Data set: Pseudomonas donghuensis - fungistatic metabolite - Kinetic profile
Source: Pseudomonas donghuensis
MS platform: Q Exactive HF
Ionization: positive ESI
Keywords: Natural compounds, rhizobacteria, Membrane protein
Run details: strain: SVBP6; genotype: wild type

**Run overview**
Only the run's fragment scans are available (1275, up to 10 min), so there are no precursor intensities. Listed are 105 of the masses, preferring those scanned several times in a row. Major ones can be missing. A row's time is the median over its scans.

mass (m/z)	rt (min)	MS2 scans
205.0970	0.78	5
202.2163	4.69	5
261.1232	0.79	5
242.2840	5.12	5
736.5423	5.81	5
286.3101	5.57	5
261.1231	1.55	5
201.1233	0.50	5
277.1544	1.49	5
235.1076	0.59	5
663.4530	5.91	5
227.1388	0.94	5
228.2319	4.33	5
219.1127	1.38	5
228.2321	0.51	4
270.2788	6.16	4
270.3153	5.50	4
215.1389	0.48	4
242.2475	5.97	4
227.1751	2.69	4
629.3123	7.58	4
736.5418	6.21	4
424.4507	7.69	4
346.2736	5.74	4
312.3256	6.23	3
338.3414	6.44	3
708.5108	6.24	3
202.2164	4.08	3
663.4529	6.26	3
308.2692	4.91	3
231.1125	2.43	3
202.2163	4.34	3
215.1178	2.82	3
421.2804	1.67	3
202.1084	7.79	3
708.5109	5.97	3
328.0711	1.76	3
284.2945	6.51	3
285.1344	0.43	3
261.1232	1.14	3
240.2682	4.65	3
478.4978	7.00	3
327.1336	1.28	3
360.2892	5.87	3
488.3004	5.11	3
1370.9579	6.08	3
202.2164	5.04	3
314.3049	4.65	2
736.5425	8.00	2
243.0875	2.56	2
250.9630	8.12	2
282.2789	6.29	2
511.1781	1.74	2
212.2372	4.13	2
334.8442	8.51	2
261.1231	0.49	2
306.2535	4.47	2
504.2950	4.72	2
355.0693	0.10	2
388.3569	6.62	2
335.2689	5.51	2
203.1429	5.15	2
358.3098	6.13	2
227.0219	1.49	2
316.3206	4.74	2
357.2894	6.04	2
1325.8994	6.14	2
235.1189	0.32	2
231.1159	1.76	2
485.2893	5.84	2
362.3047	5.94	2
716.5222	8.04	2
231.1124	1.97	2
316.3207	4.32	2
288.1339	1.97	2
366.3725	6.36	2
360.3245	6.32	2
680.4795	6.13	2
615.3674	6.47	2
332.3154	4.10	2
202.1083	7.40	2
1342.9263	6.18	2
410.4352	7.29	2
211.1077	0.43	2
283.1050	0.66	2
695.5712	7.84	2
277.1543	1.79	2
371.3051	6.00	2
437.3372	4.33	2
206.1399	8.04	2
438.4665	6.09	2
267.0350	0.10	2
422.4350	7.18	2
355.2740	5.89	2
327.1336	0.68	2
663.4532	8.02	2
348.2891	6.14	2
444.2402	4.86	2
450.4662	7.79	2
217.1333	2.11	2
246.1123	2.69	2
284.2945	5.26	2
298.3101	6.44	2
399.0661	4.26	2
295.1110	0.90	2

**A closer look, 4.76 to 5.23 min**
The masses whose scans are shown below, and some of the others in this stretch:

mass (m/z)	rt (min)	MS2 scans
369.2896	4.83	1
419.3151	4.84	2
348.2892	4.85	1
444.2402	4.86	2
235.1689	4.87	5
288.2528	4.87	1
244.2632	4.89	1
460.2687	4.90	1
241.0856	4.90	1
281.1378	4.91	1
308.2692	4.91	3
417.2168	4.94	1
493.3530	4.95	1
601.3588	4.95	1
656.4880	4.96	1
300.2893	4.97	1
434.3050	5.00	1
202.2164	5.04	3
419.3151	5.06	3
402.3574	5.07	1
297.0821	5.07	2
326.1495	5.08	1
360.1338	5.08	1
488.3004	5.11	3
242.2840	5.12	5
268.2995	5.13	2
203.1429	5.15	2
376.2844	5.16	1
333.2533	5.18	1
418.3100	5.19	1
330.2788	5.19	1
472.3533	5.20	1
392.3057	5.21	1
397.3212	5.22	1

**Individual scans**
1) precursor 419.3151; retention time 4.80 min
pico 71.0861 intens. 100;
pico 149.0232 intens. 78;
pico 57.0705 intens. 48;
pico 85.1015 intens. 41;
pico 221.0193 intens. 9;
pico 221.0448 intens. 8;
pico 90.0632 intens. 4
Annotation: Likely formula C26H42O4 ([M+H]+, ion C26H43O4+).
Fragment ions:
  m/z 57.0705 C4H9+
  m/z 71.0861 C5H11+
  m/z 85.1015 C6H13+
  m/z 149.0232 C8H5O3+

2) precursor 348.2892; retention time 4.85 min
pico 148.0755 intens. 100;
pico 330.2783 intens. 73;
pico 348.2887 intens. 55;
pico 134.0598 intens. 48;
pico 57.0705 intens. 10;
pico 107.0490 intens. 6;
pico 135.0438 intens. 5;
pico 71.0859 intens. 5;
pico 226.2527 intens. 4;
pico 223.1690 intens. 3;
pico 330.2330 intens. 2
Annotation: The ion is C22H38NO2+.
Fragment ions:
  m/z 57.0705 C4H9+
  m/z 71.0859 C5H11+
  m/z 107.0490 C7H7O+
  m/z 134.0598 C8H8NO+
  m/z 135.0438 C8H7O2+
  m/z 148.0755 C9H10NO+
  m/z 226.2527 C15H32N+
  m/z 330.2783 C22H36NO+ (H2O lost)
  m/z 348.2887 C22H38NO2+ (precursor)

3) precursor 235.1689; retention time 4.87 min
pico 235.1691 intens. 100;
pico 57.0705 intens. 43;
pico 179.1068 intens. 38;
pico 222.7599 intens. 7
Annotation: [M+H]+ of C15H22O2; a weak lead is 3,5-Ditert-butyl-4-hydroxybenzaldehyde, CC(C)(C)c1cc(C=O)cc(C(C)(C)C)c1O or something close to it.
Fragment ions:
  m/z 57.0705 C4H9+
  m/z 179.1068 C11H15O2+ (C4H8 lost)
  m/z 235.1691 C15H23O2+ (precursor)
Ranked candidates for C15H22O2 [M+H]+:
  0.49 3,5-Ditert-butyl-4-hydroxybenzaldehyde, CC(C)(C)c1cc(C=O)cc(C(C)(C)C)c1O
  0.16 3,5-Di-tert-butylsalicylaldehyde, CC(C)(C)c1cc(C=O)c(O)c(C(C)(C)C)c1
  0.35 other

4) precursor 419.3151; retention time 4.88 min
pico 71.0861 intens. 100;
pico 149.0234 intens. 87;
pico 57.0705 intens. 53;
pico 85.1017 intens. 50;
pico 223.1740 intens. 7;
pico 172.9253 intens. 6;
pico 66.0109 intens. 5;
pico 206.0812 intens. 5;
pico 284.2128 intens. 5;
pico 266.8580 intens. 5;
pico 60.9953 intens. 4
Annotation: Likely formula C26H42O4 ([M+H]+, ion C26H43O4+).
Fragment ions:
  m/z 57.0705 C4H9+
  m/z 71.0861 C5H11+
  m/z 85.1017 C6H13+
  m/z 149.0234 C8H5O3+

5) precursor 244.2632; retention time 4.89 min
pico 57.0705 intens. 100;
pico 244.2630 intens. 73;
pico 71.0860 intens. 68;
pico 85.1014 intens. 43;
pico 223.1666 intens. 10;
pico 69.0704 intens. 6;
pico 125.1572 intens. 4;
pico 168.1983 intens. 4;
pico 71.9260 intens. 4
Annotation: The ion is C15H34NO+.
Fragment ions:
  m/z 57.0705 C4H9+
  m/z 69.0704 C5H9+
  m/z 71.0860 C5H11+
  m/z 85.1014 C6H13+
  m/z 244.2630 C15H34NO+ (precursor)

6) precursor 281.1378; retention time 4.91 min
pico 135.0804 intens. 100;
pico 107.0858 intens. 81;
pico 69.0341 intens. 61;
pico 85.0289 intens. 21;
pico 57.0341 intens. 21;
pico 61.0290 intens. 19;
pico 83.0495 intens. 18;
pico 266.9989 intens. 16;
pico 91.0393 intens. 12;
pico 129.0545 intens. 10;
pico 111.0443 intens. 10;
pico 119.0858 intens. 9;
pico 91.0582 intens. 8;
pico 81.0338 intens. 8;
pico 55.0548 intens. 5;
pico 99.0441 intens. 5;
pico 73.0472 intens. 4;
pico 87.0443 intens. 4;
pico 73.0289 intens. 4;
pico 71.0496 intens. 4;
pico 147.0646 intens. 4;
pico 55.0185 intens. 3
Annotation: The ion is C15H21O5+.
Fragment ions:
  m/z 55.0548 C4H7+
  m/z 57.0341 C3H5O+
  m/z 61.0290 C2H5O2+
  m/z 69.0341 C4H5O+
  m/z 81.0338 C5H5O+
  m/z 83.0495 C5H7O+
  m/z 85.0289 C4H5O2+
  m/z 87.0443 C4H7O2+
  m/z 91.0393 C3H7O3+
  m/z 99.0441 C5H7O2+
  m/z 107.0858 C8H11+
  m/z 111.0443 C6H7O2+
  m/z 119.0858 C9H11+
  m/z 129.0545 C6H9O3+
  m/z 135.0804 C9H11O+
Ranked candidates for C15H22O6 [M+H-H2O]+:
  0.27 Cc1ccc(C2OC(CO)C(O)C(C(O)CO)O2)cc1C
  0.09 Cc1ccc(C2OCC(O)C(C(O)C(O)CO)O2)cc1C
  0.07 Cc1ccc(C2OCC(O)C(C(O)C(O)CO)O2)c(C)c1
  0.57 other

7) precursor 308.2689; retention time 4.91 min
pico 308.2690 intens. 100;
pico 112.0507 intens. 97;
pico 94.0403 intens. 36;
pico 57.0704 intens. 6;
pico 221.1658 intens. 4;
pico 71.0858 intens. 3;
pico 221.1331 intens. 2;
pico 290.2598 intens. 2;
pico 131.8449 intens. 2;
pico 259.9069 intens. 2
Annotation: Likely formula C18H33N3O ([M+H]+, ion C18H34N3O+).
Fragment ions:
  m/z 57.0704 C4H9+
  m/z 94.0403 C4H4N3+
  m/z 112.0507 C4H6N3O+
  m/z 308.2690 C18H34N3O+ (precursor)
Ranked candidates for C18H33N3O [M+H]+:
  0.15 CCCCCCCCCCCCCCn1ccnc1C=NO (in silico)
  0.85 other

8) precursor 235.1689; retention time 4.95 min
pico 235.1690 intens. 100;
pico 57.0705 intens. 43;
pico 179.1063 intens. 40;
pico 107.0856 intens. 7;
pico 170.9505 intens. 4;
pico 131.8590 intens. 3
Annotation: [M+H]+ of C15H22O2, probably 3,5-Ditert-butyl-4-hydroxybenzaldehyde, CC(C)(C)c1cc(C=O)cc(C(C)(C)C)c1O.
Fragment ions:
  m/z 57.0705 C4H9+
  m/z 107.0856 C8H11+
  m/z 179.1063 C11H15O2+ (C4H8 lost)
  m/z 235.1690 C15H23O2+ (precursor)
Ranked candidates for C15H22O2 [M+H]+:
  0.87 3,5-Ditert-butyl-4-hydroxybenzaldehyde, CC(C)(C)c1cc(C=O)cc(C(C)(C)C)c1O
  0.06 3,5-Di-tert-butylsalicylaldehyde, CC(C)(C)c1cc(C=O)c(O)c(C(C)(C)C)c1
  0.07 other

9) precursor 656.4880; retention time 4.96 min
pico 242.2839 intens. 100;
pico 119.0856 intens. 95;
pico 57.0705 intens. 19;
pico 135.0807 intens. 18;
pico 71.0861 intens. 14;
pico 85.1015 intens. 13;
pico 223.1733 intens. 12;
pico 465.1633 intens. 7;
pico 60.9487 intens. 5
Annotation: Formula candidates: C40H66NO6+ 0.75. Assuming C40H66NO6+: fragments: 242.2839 C16H36N+, 135.0807 C9H11O+, 119.0856 C9H11+, 85.1015 C6H13+, 71.0861 C5H11+, 57.0705 C4H9+.

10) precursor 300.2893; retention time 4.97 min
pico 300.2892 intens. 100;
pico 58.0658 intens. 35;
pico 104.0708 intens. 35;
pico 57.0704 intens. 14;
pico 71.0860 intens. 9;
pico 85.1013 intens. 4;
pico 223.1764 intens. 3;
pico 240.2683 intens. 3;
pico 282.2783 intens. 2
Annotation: The ion is C18H38NO2+.
Fragment ions:
  m/z 57.0704 C4H9+
  m/z 58.0658 C3H8N+
  m/z 71.0860 C5H11+
  m/z 85.1013 C6H13+
  m/z 104.0708 C4H10NO2+
  m/z 240.2683 C16H34N+ (C2H4O2 lost)
  m/z 300.2892 C18H38NO2+ (precursor)
Ranked candidates:
  0.06 laurcetium, CCCCCCCCCCCC[N+](C)(C)CC(=O)OCC as [M]+
  0.04 carboxymethyl-dimethyl-tetradecylazanium, CCCCCCCCCCCCCC[N+](C)(C)CC(=O)O as [M+H]+
  0.90 other

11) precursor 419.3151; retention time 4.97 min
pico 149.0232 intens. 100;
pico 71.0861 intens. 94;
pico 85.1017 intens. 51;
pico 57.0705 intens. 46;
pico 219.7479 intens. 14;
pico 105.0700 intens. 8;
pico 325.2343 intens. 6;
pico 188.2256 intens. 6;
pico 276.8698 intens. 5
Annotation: Likely formula C26H42O4 ([M+H]+, ion C26H43O4+). Class: Benzene and substituted derivatives.
Fragment ions:
  m/z 57.0705 C4H9+
  m/z 71.0861 C5H11+
  m/z 85.1017 C6H13+
  m/z 105.0700 C8H9+
  m/z 149.0232 C8H5O3+

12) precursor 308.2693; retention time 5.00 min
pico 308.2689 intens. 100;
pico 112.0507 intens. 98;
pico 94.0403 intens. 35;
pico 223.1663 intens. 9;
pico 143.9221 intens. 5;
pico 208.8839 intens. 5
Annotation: Likely formula C18H33N3O ([M+H]+, ion C18H34N3O+).
Fragment ions:
  m/z 94.0403 C4H4N3+
  m/z 112.0507 C4H6N3O+
  m/z 308.2689 C18H34N3O+ (precursor)
Ranked candidates for C18H33N3O [M+H]+:
  0.14 5-(7-methyltridecan-7-yloxy)pyrimidin-2-amine, CCCCCCC(C)(CCCCCC)Oc1cnc(N)nc1
  0.06 5-(6-methyltridecan-6-yloxy)pyrimidin-2-amine, CCCCCCCC(C)(CCCCC)Oc1cnc(N)nc1
  0.04 4-amino-1-(7-methyltridecan-7-yl)pyrimidin-2-one, CCCCCCC(C)(CCCCCC)n1ccc(N)nc1=O
  0.76 other

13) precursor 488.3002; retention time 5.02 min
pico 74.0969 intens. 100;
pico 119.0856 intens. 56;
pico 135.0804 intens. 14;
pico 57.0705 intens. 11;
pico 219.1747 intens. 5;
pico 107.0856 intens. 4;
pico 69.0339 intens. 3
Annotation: Level 4: C28H42NO6+.
Fragment ions:
  m/z 57.0705 C4H9+
  m/z 74.0969 C4H12N+
  m/z 119.0856 C9H11+
  m/z 135.0804 C9H11O+
  m/z 219.1747 C15H23O+

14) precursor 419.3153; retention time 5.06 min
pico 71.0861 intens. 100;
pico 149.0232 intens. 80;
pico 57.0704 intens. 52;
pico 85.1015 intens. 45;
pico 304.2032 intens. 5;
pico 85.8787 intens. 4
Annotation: Likely formula C26H42O4 ([M+H]+, ion C26H43O4+).
Fragment ions:
  m/z 57.0704 C4H9+
  m/z 71.0861 C5H11+
  m/z 85.1015 C6H13+
  m/z 149.0232 C8H5O3+

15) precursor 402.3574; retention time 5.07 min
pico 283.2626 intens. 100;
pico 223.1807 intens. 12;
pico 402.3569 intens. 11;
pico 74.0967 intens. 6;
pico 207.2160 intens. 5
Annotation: The ion is C23H48NO4+.
Fragment ions:
  m/z 74.0967 C4H12N+
  m/z 283.2626 C18H35O2+
  m/z 402.3569 C23H48NO4+ (precursor)

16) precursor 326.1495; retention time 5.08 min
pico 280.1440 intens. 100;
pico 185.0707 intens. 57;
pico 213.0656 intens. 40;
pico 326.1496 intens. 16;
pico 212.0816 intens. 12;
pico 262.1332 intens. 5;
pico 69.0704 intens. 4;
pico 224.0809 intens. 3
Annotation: Likely formula C18H19N3O3 ([M+H]+, ion C18H20N3O3+).
Fragment ions:
  m/z 185.0707 C11H9N2O+
  m/z 212.0816 C12H10N3O+
  m/z 213.0656 C12H9N2O2+
  m/z 262.1332 C17H16N3+ (CH2O2 + H2O lost)
  m/z 280.1440 C17H18N3O+ (CH2O2 lost)
  m/z 326.1496 C18H20N3O3+ (precursor)
Ranked candidates for C18H19N3O3 [M+H]+:
  0.05 CCC(C)C(NC(=O)c1cc2c(cn1)[nH]c1ccccc12)C(=O)O
  0.04 CC(C)CC(NC(=O)c1nccc2c1[nH]c1ccccc12)C(=O)O (in silico)
  0.03 CC(C)CC(NC(=O)c1cc2c(cn1)[nH]c1ccccc12)C(=O)O
  0.88 other

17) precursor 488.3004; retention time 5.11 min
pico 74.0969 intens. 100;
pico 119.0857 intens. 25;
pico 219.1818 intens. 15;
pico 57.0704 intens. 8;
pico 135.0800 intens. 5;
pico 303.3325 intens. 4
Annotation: Low-mass fragments fit 119.0857 C9H11+, 74.0969 C4H12N+, 57.0704 C4H9+.

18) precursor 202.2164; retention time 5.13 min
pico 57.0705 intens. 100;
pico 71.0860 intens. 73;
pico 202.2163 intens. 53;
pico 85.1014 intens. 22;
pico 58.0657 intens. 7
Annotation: The ion is C12H28NO+.
Fragment ions:
  m/z 57.0705 C4H9+
  m/z 58.0657 C3H8N+
  m/z 71.0860 C5H11+
  m/z 85.1014 C6H13+
  m/z 202.2163 C12H28NO+ (precursor)

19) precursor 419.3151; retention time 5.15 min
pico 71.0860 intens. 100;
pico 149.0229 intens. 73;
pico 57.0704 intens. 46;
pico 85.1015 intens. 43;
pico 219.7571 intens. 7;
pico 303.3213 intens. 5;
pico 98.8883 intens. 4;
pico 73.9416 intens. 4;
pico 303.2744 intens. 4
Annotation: Likely formula C26H42O4 ([M+H]+, ion C26H43O4+).
Fragment ions:
  m/z 57.0704 C4H9+
  m/z 71.0860 C5H11+
  m/z 85.1015 C6H13+
  m/z 149.0229 C8H5O3+

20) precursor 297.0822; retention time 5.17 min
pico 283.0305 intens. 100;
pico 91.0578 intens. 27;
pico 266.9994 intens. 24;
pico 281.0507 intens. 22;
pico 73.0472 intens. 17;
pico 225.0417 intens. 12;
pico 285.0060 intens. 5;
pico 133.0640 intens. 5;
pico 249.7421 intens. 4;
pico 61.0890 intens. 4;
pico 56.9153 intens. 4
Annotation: Probably not a sample metabolite as such: iron adduct ion, FeC10H25O4S+.

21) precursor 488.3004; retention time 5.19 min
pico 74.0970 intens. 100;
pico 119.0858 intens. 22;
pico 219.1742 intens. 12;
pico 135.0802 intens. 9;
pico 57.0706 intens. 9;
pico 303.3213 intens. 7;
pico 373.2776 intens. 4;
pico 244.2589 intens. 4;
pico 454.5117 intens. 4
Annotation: Formula candidates: C28H42NO6+ 0.83. Assuming C28H42NO6+: assigned ions: 219.1742 C15H23O+, 135.0802 C9H11O+, 119.0858 C9H11+, 74.0970 C4H12N+, 57.0706 C4H9+.

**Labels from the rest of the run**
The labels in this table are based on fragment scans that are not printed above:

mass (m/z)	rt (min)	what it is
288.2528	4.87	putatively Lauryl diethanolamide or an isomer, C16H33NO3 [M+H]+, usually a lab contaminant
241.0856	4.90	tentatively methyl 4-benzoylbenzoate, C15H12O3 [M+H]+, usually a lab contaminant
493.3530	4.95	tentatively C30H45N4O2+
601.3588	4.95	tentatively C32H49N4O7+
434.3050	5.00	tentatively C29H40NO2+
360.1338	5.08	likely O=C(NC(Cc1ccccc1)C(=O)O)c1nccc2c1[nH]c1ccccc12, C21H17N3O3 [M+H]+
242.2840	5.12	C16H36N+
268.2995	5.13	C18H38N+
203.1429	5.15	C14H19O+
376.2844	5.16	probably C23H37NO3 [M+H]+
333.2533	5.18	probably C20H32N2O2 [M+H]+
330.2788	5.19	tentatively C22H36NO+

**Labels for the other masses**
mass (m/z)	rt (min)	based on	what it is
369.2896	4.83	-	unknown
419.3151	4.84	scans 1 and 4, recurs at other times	probably C26H42O4 [M+H]+ (perhaps background, or a peak's tail)
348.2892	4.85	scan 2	C22H38NO2+
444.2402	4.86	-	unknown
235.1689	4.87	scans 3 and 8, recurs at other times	likely 3,5-Ditert-butyl-4-hydroxybenzaldehyde, C15H22O2 [M+H]+, usually a lab contaminant (perhaps background, or a peak's tail)
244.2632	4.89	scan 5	C15H34NO+
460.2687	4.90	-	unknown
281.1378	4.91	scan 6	C15H21O5+
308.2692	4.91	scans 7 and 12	probably C18H33N3O [M+H]+
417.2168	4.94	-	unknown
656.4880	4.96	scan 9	unknown
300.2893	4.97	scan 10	C18H38NO2+
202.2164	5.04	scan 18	C12H28NO+
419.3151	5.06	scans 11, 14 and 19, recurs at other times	probably C26H42O4 [M+H]+ (perhaps background, or a peak's tail)
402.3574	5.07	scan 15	C23H48NO4+
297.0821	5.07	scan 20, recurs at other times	probably an iron adduct ion (perhaps background, or a peak's tail)
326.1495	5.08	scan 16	probably C18H19N3O3 [M+H]+
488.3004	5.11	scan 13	C28H42NO6+
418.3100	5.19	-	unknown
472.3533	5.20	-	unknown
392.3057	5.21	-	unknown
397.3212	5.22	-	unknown